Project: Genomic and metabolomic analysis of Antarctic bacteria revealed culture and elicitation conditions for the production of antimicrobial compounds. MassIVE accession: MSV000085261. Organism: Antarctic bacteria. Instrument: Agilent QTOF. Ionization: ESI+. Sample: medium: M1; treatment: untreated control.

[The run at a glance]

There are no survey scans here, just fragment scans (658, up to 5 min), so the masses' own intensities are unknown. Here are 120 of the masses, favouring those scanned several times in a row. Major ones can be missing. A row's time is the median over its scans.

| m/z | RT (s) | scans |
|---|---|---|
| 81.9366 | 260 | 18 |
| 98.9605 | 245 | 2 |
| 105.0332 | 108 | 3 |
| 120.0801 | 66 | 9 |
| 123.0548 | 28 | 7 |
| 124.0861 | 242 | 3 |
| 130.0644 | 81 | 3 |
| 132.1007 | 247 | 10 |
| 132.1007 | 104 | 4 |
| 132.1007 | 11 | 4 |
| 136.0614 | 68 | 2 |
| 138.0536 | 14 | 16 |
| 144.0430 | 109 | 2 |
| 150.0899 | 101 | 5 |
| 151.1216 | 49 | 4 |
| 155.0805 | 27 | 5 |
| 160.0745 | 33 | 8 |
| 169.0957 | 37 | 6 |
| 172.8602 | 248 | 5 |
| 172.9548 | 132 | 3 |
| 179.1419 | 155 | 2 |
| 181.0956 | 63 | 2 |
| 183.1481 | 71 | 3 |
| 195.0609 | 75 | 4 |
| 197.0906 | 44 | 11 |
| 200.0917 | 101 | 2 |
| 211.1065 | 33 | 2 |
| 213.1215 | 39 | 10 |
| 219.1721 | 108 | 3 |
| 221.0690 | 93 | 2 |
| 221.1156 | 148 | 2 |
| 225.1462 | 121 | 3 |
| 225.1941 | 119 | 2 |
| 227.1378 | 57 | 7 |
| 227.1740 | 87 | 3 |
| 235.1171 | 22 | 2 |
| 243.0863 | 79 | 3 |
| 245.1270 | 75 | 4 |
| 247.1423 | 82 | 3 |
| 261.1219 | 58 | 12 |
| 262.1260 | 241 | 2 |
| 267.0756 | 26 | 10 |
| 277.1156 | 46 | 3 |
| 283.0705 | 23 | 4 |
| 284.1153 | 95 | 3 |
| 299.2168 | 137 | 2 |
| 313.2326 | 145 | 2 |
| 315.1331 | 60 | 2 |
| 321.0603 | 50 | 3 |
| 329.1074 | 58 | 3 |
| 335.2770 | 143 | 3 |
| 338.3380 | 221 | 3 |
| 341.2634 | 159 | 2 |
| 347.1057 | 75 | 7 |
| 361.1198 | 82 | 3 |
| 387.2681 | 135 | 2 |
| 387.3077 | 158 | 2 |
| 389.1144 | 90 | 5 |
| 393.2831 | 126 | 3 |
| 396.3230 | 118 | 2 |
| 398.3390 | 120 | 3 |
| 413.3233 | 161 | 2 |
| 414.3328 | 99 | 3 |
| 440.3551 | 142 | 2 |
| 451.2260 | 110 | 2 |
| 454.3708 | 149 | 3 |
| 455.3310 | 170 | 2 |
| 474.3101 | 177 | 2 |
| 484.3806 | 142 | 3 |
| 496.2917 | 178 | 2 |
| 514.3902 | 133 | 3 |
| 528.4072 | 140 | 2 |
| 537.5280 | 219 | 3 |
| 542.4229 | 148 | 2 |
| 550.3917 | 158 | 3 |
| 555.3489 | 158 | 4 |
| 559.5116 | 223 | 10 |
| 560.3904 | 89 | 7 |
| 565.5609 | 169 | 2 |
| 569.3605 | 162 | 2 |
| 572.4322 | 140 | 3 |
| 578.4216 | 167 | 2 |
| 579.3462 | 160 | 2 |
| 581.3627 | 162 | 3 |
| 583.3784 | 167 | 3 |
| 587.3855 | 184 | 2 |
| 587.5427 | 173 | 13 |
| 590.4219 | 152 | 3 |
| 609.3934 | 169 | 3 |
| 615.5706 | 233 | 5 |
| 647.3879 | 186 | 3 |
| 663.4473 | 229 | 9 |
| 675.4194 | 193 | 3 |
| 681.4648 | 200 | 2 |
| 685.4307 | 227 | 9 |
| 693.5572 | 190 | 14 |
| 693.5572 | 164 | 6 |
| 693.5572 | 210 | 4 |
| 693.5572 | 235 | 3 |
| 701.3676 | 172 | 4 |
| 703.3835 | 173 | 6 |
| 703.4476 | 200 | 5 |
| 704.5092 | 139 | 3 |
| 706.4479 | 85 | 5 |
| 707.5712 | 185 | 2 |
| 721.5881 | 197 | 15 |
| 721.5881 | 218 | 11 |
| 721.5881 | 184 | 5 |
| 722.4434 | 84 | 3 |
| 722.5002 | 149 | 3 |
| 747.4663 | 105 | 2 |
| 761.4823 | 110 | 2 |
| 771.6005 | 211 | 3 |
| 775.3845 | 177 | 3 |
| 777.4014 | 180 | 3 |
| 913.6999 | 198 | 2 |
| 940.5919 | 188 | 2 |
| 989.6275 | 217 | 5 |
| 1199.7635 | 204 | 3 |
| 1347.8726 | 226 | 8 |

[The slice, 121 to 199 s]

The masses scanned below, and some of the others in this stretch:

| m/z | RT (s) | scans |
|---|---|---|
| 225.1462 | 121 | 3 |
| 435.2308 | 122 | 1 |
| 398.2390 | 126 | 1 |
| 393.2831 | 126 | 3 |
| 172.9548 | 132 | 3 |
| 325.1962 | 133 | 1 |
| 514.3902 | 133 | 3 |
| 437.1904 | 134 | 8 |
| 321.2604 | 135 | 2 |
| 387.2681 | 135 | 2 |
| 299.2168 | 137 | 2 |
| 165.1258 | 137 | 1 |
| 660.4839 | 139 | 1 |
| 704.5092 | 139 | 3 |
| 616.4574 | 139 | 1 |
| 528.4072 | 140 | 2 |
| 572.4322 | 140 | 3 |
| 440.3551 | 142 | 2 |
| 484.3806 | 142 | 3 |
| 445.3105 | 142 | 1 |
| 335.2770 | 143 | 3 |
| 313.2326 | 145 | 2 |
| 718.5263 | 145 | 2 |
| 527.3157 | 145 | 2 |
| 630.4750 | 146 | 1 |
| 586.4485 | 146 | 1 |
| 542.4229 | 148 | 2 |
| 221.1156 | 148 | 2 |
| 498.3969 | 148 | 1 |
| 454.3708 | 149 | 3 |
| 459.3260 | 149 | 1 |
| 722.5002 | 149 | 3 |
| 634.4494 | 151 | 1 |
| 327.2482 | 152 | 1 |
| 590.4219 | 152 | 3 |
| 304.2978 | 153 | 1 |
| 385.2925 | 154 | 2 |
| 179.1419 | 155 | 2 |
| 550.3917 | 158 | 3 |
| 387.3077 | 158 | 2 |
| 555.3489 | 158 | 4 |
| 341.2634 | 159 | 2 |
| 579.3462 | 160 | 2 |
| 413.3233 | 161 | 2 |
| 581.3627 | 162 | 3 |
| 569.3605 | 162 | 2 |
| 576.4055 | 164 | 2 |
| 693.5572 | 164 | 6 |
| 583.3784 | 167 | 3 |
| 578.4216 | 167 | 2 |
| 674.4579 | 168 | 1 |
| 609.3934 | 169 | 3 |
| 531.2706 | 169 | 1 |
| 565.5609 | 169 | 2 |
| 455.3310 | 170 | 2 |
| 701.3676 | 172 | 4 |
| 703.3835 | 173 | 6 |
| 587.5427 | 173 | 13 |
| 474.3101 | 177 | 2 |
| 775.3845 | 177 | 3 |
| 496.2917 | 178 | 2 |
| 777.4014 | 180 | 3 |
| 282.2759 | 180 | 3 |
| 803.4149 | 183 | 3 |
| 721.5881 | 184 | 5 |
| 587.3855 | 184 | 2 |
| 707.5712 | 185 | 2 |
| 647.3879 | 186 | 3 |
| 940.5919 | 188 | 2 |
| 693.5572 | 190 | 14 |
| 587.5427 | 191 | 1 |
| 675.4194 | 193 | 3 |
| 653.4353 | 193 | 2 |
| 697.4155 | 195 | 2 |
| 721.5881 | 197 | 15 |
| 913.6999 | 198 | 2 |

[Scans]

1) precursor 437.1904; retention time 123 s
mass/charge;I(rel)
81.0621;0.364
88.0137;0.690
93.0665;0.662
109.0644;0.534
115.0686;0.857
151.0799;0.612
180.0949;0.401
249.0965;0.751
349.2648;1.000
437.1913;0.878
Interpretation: Ion formula probably C24H30NaO6+. Another ion of the same compound would help confirm this. Much of the strong signal is not assigned to this ion.

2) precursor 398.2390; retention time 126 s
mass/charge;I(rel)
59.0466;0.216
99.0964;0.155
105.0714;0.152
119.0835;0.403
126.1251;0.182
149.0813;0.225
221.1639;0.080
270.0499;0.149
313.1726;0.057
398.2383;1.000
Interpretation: [M+Na]+ of C21H33N3O3; a weak lead is CC(C)(C)C(=O)Nc1cc(NC(=O)C(C)(C)C)cc(NC(=O)C(C)(C)C)c1 or something close to it. Likely class: Benzene and substituted derivatives. Another ion of the same compound would help confirm this.

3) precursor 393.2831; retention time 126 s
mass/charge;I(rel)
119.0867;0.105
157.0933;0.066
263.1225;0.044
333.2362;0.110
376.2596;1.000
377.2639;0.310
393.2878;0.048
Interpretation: Appears at about the same time as scan 2, and together they fit one molecule, C21H33N3O3, as [M+Na]+ there and [M+NH4]+ here. That would make the ion C21H37N4O3+.
Candidates for C21H33N3O3 [M+NH4]+, with the chance of each: CC(C)(C)C(=O)Nc1cc(NC(=O)C(C)(C)C)cc(NC(=O)C(C)(C)C)c1, p=46%; none of these, p=54%
Peaks: 119.0867 C9H11+; 376.2596 C21H34N3O3+; 393.2878 C21H37N4O3+ precursor

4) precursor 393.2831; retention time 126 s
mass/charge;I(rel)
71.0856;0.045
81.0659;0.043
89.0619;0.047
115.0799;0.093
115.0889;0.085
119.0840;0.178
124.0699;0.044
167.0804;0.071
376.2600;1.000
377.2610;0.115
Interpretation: Comes out with scan 2, and the two masses fit one molecule, C21H33N3O3, as [M+Na]+ there and [M+NH4]+ here. [M+NH4]+ of C21H33N3O3; best candidate, uncertain: CC(C)(C)C(=O)Nc1cc(NC(=O)C(C)(C)C)cc(NC(=O)C(C)(C)C)c1. This scan alone may not settle the call.
Candidates for C21H33N3O3 [M+NH4]+, with the chance of each: CC(C)(C)C(=O)Nc1cc(NC(=O)C(C)(C)C)cc(NC(=O)C(C)(C)C)c1, p=66%; CC(C)(C)C(=O)Nc1cccc(NC(=O)C(C)(C)C)c1NC(=O)C(C)(C)C, p=3%; none of these, p=31%
Peaks: 71.0856 C5H11+; 119.0840 C9H11+; 167.0804 C8H11N2O2+; 376.2600 C21H34N3O3+

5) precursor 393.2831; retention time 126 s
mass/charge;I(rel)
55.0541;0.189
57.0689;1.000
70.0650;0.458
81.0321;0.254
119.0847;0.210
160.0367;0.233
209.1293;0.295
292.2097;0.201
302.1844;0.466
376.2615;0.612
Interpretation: Elutes with scan 2, and together they fit one molecule, C21H33N3O3, as [M+Na]+ there and [M+NH4]+ here. The ion is then C21H37N4O3+.
Peaks: 55.0541 C4H7+; 57.0689 C4H9+; 70.0650 C4H8N+; 119.0847 C9H11+; 209.1293 C11H17N2O2+; 376.2615 C21H34N3O3+

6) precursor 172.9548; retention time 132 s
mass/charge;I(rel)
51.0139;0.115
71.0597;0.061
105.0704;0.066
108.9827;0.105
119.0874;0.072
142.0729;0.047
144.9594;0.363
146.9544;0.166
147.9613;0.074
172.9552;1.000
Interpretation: Likely inorganic or metal-containing ion.

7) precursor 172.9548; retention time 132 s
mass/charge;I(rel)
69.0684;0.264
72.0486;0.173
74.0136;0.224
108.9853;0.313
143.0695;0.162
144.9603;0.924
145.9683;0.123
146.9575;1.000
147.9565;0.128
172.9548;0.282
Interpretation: Likely inorganic or metal-containing ion.

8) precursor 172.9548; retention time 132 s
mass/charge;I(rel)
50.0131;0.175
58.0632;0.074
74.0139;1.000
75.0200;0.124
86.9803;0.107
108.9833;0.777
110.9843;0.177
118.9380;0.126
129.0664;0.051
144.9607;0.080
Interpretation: Likely inorganic or metal-containing ion. This scan alone may not settle the call.

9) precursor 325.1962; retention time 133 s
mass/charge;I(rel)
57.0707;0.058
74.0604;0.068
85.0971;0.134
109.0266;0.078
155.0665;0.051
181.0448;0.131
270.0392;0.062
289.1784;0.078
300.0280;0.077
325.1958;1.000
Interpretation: By mass alone: 74.0604 C3H8NO+, 57.0707 C4H9+.

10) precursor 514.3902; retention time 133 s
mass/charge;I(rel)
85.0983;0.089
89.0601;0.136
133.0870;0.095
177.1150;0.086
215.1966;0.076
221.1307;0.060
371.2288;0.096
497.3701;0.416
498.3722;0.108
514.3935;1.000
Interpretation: Ion formula probably C25H56NO9+. This scan alone may not settle the call.
Peaks: 89.0601 C4H9O2+; 133.0870 C6H13O3+; 221.1307 C17H17+; 371.2288 C16H35O9+; 497.3701 C25H53O9+; 514.3935 C25H56NO9+ precursor

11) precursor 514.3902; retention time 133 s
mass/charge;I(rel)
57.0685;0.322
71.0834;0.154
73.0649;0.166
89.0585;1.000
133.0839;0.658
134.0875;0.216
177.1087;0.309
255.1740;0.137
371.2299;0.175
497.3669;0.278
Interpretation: [M+NH4]+ of C25H52O9; best candidate, uncertain: CCCCCCCCCOCCOCCOCCOCCOCCOCCOCCOCCO.
Candidates for C25H52O9 [M+NH4]+, with the chance of each: CCCCCCCCCOCCOCCOCCOCCOCCOCCOCCOCCO, p=68%; none of these, p=32%
Peaks: 57.0685 C4H9+; 73.0649 C4H9O+; 89.0585 C4H9O2+; 133.0839 C6H13O3+; 255.1740 C18H23O+; 371.2299 C16H35O9+; 497.3669 C25H53O9+

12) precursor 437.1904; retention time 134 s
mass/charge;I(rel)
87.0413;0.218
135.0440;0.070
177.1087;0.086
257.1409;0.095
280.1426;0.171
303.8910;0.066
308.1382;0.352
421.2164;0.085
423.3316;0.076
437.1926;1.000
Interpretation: Ion formula probably C24H30NaO6+. Another ion of the same compound would help confirm this.

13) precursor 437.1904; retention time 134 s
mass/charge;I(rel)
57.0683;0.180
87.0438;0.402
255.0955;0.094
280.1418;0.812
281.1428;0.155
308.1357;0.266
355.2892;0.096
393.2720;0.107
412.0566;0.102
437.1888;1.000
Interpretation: Ion formula probably C24H30NaO6+. Another ion of the same compound would help confirm this.
Peaks: 57.0683 C4H9+; 87.0438 C4H7O2+; 437.1888 C24H30NaO6+ precursor

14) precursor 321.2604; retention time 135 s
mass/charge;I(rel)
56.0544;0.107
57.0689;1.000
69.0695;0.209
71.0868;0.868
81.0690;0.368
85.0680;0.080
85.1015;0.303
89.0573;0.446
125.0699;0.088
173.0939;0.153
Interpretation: Likely formula C17H36O5 ([M+H]+, ion C17H37O5+). Likely class: Organooxygen compounds. This scan alone may not settle the call.
Candidates for C17H36O5 [M+H]+, with the chance of each: 2-[2-[2-(2-nonoxyethoxy)ethoxy]ethoxy]ethanol, CCCCCCCCCOCCOCCOCCOCCO, p=30%; 2-[2-[2-[2-(3-methyloctoxy)ethoxy]ethoxy]ethoxy]ethanol, CCCCCC(C)CCOCCOCCOCCOCCO, p=3%; none of these, p=67%
Peaks: 57.0689 C4H9+; 69.0695 C5H9+; 71.0868 C5H11+; 81.0690 C6H9+; 85.1015 C6H13+

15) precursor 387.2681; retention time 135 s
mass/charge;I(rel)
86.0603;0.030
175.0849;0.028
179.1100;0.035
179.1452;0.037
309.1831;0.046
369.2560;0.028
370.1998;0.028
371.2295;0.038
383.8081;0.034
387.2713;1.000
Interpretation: Ion formula C19H40NaO6+; adduct and structure open. Another ion of the same compound would help confirm this.

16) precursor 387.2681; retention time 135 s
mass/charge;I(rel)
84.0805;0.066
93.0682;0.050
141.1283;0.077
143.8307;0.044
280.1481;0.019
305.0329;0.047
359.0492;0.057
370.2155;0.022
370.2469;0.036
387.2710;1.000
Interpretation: By mass alone: 141.1283 C9H17O+, 84.0805 C5H10N+.

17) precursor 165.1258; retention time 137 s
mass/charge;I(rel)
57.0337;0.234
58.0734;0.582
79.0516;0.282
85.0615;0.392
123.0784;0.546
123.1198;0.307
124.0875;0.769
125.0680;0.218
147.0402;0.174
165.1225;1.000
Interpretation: Losses from the precursor: C3H6 to 123.0784. By mass alone: 57.0337 C3H5O+.

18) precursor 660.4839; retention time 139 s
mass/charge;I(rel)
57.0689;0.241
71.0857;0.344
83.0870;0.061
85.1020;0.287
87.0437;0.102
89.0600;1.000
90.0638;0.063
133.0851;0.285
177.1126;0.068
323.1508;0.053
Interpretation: [M+NH4]+ of C32H66O12; a weak lead is CCCCCCCCCCOCCOCCOCCOCCOCCOCCOCCOCCOCCOCCOCCO or something close to it.
Peaks: 57.0689 C4H9+; 71.0857 C5H11+; 85.1020 C6H13+; 87.0437 C4H7O2+; 89.0600 C4H9O2+; 133.0851 C6H13O3+; 177.1126 C8H17O4+

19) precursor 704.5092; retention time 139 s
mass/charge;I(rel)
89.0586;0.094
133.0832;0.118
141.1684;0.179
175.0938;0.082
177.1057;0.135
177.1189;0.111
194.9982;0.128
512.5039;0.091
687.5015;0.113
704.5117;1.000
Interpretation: Ion formula probably C34H74NO13+. This scan alone may not settle the call.

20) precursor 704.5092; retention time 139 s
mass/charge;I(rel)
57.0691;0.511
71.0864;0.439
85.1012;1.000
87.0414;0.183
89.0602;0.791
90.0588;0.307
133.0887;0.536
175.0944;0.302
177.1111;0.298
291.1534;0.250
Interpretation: Ion formula probably C34H74NO13+.
Peaks: 57.0691 C4H9+; 71.0864 C5H11+; 85.1012 C6H13+; 89.0602 C4H9O2+; 175.0944 C8H15O4+; 177.1111 C8H17O4+

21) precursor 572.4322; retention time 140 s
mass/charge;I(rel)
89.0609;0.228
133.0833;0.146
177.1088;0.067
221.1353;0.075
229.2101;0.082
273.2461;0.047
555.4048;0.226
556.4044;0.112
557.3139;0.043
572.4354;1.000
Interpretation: Ion formula C28H62NO10+; adduct and structure open. This scan alone may not settle the call.
Peaks: 89.0609 C4H9O2+; 555.4048 C28H59O10+; 556.4044 C27H58NO10+; 572.4354 C28H62NO10+ precursor

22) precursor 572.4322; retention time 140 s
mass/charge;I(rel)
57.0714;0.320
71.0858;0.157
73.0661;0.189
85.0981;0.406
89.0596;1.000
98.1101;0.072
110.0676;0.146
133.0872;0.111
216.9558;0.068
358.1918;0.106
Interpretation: Likely formula C28H58O10 ([M+NH4]+, ion C28H62NO10+). This scan alone may not settle the call.
Candidates for C28H58O10 [M+NH4]+, with the chance of each: CCCCCCCCCCOCCOCCOCCOCCOCCOCCOCCOCCOCCO, p=39%; CC(C)CCCCCCCOCCOCCOCCOCCOCCOCCOCCOCCOCCO, p=3%; none of these, p=58%
Peaks: 71.0858 C5H11+; 73.0661 C4H9O+; 89.0596 C4H9O2+

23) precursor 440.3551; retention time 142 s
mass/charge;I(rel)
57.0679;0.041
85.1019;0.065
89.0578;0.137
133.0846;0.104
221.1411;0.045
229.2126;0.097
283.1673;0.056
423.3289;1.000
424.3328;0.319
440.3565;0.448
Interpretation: [M+NH4]+ of C22H46O7; a weak lead is CCCCCCCCCCOCCOCCOCCOCCOCCOCCO or something close to it. Likely class: Organooxygen compounds.
Peaks: 85.1019 C6H13+; 89.0578 C4H9O2+; 133.0846 C6H13O3+; 423.3289 C22H47O7+; 440.3565 C22H50NO7+ precursor

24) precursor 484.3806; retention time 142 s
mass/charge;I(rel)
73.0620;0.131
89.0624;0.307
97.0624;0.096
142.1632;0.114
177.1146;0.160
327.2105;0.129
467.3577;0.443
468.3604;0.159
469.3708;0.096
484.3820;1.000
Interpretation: Ion formula probably C24H54NO8+. This scan alone may not settle the call.

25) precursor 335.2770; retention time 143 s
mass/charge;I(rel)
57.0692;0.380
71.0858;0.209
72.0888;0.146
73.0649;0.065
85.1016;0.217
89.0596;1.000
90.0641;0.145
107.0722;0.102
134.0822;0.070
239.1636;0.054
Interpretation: [M+H]+ of C18H38O5; a weak lead is 2-[2-[2-(2-decoxyethoxy)ethoxy]ethoxy]ethanol, CCCCCCCCCCOCCOCCOCCOCCO or something close to it. Likely class: Organooxygen compounds.
Peaks: 57.0692 C4H9+; 71.0858 C5H11+; 73.0649 C4H9O+; 85.1016 C6H13+

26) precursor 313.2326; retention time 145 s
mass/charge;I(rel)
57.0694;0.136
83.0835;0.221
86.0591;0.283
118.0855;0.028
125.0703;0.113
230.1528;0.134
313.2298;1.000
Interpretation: By mass alone: 86.0591 C4H8NO+, 57.0694 C4H9+.

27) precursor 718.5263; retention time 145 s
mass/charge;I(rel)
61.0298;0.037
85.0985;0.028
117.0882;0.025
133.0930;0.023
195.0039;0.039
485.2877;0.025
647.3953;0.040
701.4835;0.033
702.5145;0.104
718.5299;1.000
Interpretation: Ion formula probably C35H76NO13+. This scan alone may not settle the call.

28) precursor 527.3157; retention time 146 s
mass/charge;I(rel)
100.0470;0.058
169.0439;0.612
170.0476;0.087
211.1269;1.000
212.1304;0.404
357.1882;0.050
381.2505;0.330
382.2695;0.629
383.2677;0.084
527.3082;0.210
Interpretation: Ion formula C26H48NaO9+; adduct and structure open. This scan alone may not settle the call. Much of the strong signal is not assigned to this ion.

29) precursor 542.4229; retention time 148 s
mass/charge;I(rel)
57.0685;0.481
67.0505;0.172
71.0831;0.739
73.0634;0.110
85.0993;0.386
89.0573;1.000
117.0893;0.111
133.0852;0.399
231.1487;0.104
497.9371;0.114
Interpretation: Ion formula C27H60NO9+; adduct and structure open. This scan alone may not settle the call. Much of the strong signal is not assigned to this ion.

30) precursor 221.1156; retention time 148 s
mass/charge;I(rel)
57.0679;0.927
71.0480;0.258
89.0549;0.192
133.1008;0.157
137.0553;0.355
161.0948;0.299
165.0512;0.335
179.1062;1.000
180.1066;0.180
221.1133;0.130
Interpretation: Likely formula C13H16O3 ([M+H]+, ion C13H17O3+). Much of the strong signal is not assigned to this ion.

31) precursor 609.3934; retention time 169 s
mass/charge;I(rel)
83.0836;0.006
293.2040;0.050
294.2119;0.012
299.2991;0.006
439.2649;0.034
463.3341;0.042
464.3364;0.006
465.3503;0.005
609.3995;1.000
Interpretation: Losses from the precursor: C6H10O4 to 463.3341. By mass alone: 83.0836 C6H11+.

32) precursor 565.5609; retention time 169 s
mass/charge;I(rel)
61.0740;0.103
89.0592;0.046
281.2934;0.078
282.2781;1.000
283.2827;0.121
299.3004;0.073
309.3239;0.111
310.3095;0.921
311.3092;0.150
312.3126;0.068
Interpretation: [M+H]+ of C36H72N2O2; probably N-[2-(hexadecanoylamino)ethyl]octadecanamide, CCCCCCCCCCCCCCCCCC(=O)NCCNC(=O)CCCCCCCCCCCCCCC or a near isomer. Likely class: Fatty Acyls.
Peaks: 281.2934 C18H37N2+; 282.2781 C18H36NO+; 309.3239 C20H41N2+; 310.3095 C20H40NO+

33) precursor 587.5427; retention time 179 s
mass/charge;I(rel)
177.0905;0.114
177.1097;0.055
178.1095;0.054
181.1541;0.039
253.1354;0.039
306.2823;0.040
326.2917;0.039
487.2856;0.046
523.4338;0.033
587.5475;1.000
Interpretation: Elutes with scan 32, and together they fit one molecule, C36H72N2O2, as [M+H]+ there and [M+Na]+ here. So this ion is probably C36H72N2NaO2+.

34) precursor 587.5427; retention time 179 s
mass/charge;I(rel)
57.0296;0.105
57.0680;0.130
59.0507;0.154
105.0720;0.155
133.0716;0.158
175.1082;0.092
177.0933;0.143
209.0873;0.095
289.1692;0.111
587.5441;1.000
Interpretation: Elutes with scan 32, and together they fit one molecule, C36H72N2O2, as [M+H]+ there and [M+Na]+ here. That would make the ion C36H72N2NaO2+.

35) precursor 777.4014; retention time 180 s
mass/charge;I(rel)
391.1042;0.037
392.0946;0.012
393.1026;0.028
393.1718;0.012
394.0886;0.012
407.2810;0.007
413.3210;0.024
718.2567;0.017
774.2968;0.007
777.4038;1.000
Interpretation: Ion formula probably C39H62NaO14+.
Peaks: 407.2810 C24H39O5+; 777.4038 C39H62NaO14+ precursor

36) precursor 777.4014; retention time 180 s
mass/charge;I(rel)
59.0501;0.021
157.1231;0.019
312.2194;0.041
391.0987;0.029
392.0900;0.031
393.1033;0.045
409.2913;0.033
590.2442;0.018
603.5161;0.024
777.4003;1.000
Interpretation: By mass alone: 157.1231 C9H17O2+, 59.0501 C3H7O+.

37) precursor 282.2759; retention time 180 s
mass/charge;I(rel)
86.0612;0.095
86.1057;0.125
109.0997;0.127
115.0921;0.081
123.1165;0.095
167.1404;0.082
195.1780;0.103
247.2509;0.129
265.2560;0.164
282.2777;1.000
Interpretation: Ion formula C18H36NO+; adduct and structure open. This scan alone may not settle the call.

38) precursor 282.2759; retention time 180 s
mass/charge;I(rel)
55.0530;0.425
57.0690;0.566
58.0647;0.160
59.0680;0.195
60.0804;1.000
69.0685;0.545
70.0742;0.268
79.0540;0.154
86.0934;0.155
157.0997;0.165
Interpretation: Ion formula probably C18H36NO+.
Peaks: 55.0530 C4H7+; 57.0690 C4H9+; 58.0647 C3H8N+; 60.0804 C3H10N+; 69.0685 C5H9+; 79.0540 C6H7+

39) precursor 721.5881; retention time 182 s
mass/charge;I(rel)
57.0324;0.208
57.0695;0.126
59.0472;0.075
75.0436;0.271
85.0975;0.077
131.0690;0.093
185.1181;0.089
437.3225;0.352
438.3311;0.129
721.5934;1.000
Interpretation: By mass alone: 75.0436 C3H7O2+, 57.0695 C4H9+, 57.0324 C3H5O+.

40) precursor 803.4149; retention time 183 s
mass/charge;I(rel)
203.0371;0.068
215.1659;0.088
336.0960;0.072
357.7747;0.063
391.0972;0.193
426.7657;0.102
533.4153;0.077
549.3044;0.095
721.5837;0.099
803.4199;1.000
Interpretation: Ion formula probably C41H64NaO14+.

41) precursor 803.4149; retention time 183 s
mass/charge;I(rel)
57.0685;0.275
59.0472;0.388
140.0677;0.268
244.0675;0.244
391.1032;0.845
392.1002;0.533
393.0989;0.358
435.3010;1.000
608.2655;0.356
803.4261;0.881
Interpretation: By mass alone: 57.0685 C4H9+.

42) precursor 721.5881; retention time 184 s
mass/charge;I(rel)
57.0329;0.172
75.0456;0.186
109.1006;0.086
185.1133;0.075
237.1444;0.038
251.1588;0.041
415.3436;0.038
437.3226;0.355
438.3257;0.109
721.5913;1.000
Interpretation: By mass alone: 57.0329 C3H5O+.

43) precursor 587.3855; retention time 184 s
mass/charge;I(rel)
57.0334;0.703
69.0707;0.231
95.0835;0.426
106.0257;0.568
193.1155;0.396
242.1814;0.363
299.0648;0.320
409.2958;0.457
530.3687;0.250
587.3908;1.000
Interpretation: By mass alone: 69.0707 C5H9+, 57.0334 C3H5O+.

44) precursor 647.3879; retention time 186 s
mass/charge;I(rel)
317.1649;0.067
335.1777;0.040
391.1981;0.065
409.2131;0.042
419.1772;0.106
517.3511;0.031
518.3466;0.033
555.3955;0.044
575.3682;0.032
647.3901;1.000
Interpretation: Losses from the precursor: C5H7NO3 to 518.3466.

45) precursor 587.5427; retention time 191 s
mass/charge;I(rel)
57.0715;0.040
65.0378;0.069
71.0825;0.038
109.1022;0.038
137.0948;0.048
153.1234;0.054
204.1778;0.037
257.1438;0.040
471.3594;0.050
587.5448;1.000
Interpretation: Ion formula C36H72N2NaO2+; adduct and structure open. Another ion of the same compound would help confirm this.

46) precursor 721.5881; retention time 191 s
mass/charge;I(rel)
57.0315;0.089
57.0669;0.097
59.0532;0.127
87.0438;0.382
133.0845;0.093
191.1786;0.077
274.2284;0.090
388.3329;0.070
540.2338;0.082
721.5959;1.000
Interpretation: By mass alone: 87.0438 C4H7O2+.

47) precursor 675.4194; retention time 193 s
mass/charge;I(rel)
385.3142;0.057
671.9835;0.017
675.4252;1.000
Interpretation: Ion formula probably C40H60NaO7+. This scan alone may not settle the call.

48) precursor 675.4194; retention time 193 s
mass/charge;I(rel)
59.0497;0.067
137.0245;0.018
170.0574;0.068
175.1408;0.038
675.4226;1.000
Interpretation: Likely formula C40H60O7 ([M+Na]+, ion C40H60NaO7+). This scan alone may not settle the call.
Peaks: 59.0497 C3H7O+; 137.0245 C7H5O3+; 675.4226 C40H60NaO7+ precursor

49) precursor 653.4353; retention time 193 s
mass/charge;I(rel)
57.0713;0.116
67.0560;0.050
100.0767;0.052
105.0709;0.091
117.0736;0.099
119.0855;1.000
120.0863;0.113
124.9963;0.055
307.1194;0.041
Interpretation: Appears at about the same time as scan 48, and the two masses fit one molecule, C40H60O7, as [M+Na]+ there and [M+H]+ here. The ion is then C40H61O7+.
Peaks: 57.0713 C4H9+; 105.0709 C8H9+; 119.0855 C9H11+; 307.1194 C16H19O6+

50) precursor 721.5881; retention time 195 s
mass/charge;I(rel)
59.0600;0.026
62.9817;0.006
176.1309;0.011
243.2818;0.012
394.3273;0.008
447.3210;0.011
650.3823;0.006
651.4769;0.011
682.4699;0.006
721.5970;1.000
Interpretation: Ion formula probably C51H77O2+. This scan alone may not settle the call.

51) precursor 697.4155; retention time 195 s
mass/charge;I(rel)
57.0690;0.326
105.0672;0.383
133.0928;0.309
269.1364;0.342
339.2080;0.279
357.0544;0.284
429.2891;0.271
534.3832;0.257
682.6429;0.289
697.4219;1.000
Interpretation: By mass alone: 57.0690 C4H9+.

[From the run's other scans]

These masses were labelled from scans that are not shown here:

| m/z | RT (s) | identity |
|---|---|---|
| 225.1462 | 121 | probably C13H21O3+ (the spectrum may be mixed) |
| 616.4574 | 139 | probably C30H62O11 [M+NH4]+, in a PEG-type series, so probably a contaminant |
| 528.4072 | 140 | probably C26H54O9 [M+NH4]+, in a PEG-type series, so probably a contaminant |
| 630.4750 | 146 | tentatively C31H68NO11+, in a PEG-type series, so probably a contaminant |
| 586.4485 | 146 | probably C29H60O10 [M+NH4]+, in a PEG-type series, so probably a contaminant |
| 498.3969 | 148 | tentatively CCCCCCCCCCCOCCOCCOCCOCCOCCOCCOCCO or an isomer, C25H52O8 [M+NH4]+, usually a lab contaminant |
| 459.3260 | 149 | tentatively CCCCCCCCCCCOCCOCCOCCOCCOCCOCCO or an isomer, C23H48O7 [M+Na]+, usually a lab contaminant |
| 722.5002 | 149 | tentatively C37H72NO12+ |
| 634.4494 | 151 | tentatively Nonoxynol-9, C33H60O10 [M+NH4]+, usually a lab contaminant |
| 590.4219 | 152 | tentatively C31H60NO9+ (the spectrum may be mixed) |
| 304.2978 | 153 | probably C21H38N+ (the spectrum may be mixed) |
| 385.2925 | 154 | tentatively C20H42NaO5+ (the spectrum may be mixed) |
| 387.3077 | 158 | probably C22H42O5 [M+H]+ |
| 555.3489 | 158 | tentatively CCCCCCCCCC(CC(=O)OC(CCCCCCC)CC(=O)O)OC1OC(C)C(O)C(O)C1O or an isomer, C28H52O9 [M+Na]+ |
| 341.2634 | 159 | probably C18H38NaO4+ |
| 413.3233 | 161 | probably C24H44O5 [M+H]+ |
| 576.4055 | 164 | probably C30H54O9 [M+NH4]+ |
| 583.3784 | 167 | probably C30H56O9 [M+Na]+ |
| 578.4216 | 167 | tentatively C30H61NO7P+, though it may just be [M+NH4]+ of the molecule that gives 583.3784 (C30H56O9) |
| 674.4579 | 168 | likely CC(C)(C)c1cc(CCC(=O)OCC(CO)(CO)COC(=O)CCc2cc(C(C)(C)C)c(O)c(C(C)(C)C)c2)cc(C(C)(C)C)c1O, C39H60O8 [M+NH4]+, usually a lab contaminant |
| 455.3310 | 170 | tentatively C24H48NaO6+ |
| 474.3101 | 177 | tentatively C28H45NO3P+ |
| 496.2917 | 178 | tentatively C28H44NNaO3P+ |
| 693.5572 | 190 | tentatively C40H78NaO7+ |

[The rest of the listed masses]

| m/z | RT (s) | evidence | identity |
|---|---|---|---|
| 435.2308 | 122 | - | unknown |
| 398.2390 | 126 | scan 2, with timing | probably [M+Na]+ of the molecule that gives 393.2831 (C21H33N3O3), usually a lab contaminant |
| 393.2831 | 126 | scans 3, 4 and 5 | tentatively CC(C)(C)C(=O)Nc1cc(NC(=O)C(C)(C)C)cc(NC(=O)C(C)(C)C)c1, C21H33N3O3 [M+NH4]+, usually a lab contaminant |
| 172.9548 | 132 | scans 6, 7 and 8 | probably an inorganic or metal-containing ion |
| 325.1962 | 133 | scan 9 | unknown |
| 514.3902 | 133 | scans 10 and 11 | tentatively CCCCCCCCCOCCOCCOCCOCCOCCOCCOCCOCCO, C25H52O9 [M+NH4]+, usually a lab contaminant |
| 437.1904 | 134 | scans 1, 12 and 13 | tentatively C24H30NaO6+ (the spectrum may be mixed) |
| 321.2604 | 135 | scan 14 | probably C17H36O5 [M+H]+ |
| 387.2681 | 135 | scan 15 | probably C19H40NaO6+ |
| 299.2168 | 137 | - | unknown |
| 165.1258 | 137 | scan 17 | unknown |
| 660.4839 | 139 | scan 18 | tentatively CCCCCCCCCCOCCOCCOCCOCCOCCOCCOCCOCCOCCOCCOCCO or an isomer, C32H66O12 [M+NH4]+, usually a lab contaminant |
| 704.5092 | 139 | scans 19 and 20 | tentatively C34H74NO13+, in a PEG-type series, so probably a contaminant |
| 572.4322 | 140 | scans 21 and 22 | probably C28H58O10 [M+NH4]+, in a PEG-type series, so probably a contaminant |
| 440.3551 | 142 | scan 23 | tentatively CCCCCCCCCCOCCOCCOCCOCCOCCOCCO or an isomer, C22H46O7 [M+NH4]+, usually a lab contaminant |
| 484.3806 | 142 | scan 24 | tentatively C24H54NO8+, in a PEG-type series, so probably a contaminant |
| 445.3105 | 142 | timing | probably [M+Na]+ of the molecule that gives 440.3551 (tentatively CCCCCCCCCCOCCOCCOCCOCCOCCOCCO or an isomer), usually a lab contaminant |
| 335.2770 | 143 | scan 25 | tentatively 2-[2-[2-(2-decoxyethoxy)ethoxy]ethoxy]ethanol or an isomer, C18H38O5 [M+H]+, usually a lab contaminant |
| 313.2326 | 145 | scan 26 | unknown |
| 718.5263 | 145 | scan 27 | tentatively C35H76NO13+ |
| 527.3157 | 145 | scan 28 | probably C26H48NaO9+ (the spectrum may be mixed) |
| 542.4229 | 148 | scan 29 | probably C27H60NO9+ (the spectrum may be mixed), in a PEG-type series, so probably a contaminant |
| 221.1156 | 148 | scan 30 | probably C13H16O3 [M+H]+ (the spectrum may be mixed) |
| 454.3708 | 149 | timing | probably [M+NH4]+ of the molecule that gives 459.3260 (tentatively CCCCCCCCCCCOCCOCCOCCOCCOCCOCCO or an isomer), usually a lab contaminant |
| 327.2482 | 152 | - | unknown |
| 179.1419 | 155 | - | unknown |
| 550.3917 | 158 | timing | probably [M+NH4]+ of the molecule that gives 555.3489 (C28H52O9) |
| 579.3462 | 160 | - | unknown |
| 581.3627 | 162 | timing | probably [M+Na]+ of the molecule that gives 576.4055 (C30H54O9) |
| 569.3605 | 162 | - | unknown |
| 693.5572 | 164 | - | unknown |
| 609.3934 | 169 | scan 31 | unknown |
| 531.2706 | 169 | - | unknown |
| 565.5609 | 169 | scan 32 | likely N-[2-(hexadecanoylamino)ethyl]octadecanamide or an isomer, C36H72N2O2 [M+H]+, usually a lab contaminant |
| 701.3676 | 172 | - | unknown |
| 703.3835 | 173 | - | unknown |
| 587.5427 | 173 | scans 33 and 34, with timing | probably [M+Na]+ of the molecule that gives 565.5609 (likely N-[2-(hexadecanoylamino)ethyl]octadecanamide or an isomer), usually a lab contaminant |
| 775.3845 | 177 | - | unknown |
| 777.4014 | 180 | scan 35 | tentatively C39H62NaO14+ |
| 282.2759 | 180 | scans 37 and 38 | probably C18H36NO+ |
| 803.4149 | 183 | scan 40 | tentatively C41H64NaO14+ |
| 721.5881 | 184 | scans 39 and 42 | unknown |
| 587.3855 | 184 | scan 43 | unknown |
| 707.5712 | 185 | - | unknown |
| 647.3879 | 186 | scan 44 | unknown |
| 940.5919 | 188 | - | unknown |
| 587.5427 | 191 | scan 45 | probably C36H72N2NaO2+ |
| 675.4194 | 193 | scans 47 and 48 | probably C40H60O7 [M+Na]+ |
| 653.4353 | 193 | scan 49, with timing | probably [M+H]+ of the molecule that gives 675.4194 (C40H60O7) |
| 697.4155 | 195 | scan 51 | unknown |
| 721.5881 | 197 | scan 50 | tentatively C51H77O2+ |
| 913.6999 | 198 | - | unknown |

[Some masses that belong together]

- At 126 s, 2 masses probably come from one molecule, tentatively CC(C)(C)C(=O)Nc1cc(NC(=O)C(C)(C)C)cc(NC(=O)C(C)(C)C)c1 (C21H33N3O3), usually a lab contaminant: 393.2831 [M+NH4]+ and 398.2390 [M+Na]+.
- At 142 s, 2 masses probably come from one molecule, tentatively CCCCCCCCCCOCCOCCOCCOCCOCCOCCO or an isomer (C22H46O7), usually a lab contaminant: 440.3551 [M+NH4]+ and 445.3105 [M+Na]+.
- At 149 s, 2 masses probably come from one molecule, tentatively CCCCCCCCCCCOCCOCCOCCOCCOCCOCCO or an isomer (C23H48O7), usually a lab contaminant: 459.3260 [M+Na]+ and 454.3708 [M+NH4]+.
- At 158 s, 2 masses probably come from one molecule, tentatively CCCCCCCCCC(CC(=O)OC(CCCCCCC)CC(=O)O)OC1OC(C)C(O)C(O)C1O or an isomer (C28H52O9): 555.3489 [M+Na]+ and 550.3917 [M+NH4]+.
- At 164 s, 2 masses probably come from one molecule, C30H54O9: 576.4055 [M+NH4]+ and 581.3627 [M+Na]+.
- At 169 s, 2 masses probably come from one molecule, likely N-[2-(hexadecanoylamino)ethyl]octadecanamide or an isomer (C36H72N2O2), usually a lab contaminant: 565.5609 [M+H]+ and 587.5427 [M+Na]+.
- At 193 s, 2 masses probably come from one molecule, C40H60O7: 675.4194 [M+Na]+ and 653.4353 [M+H]+.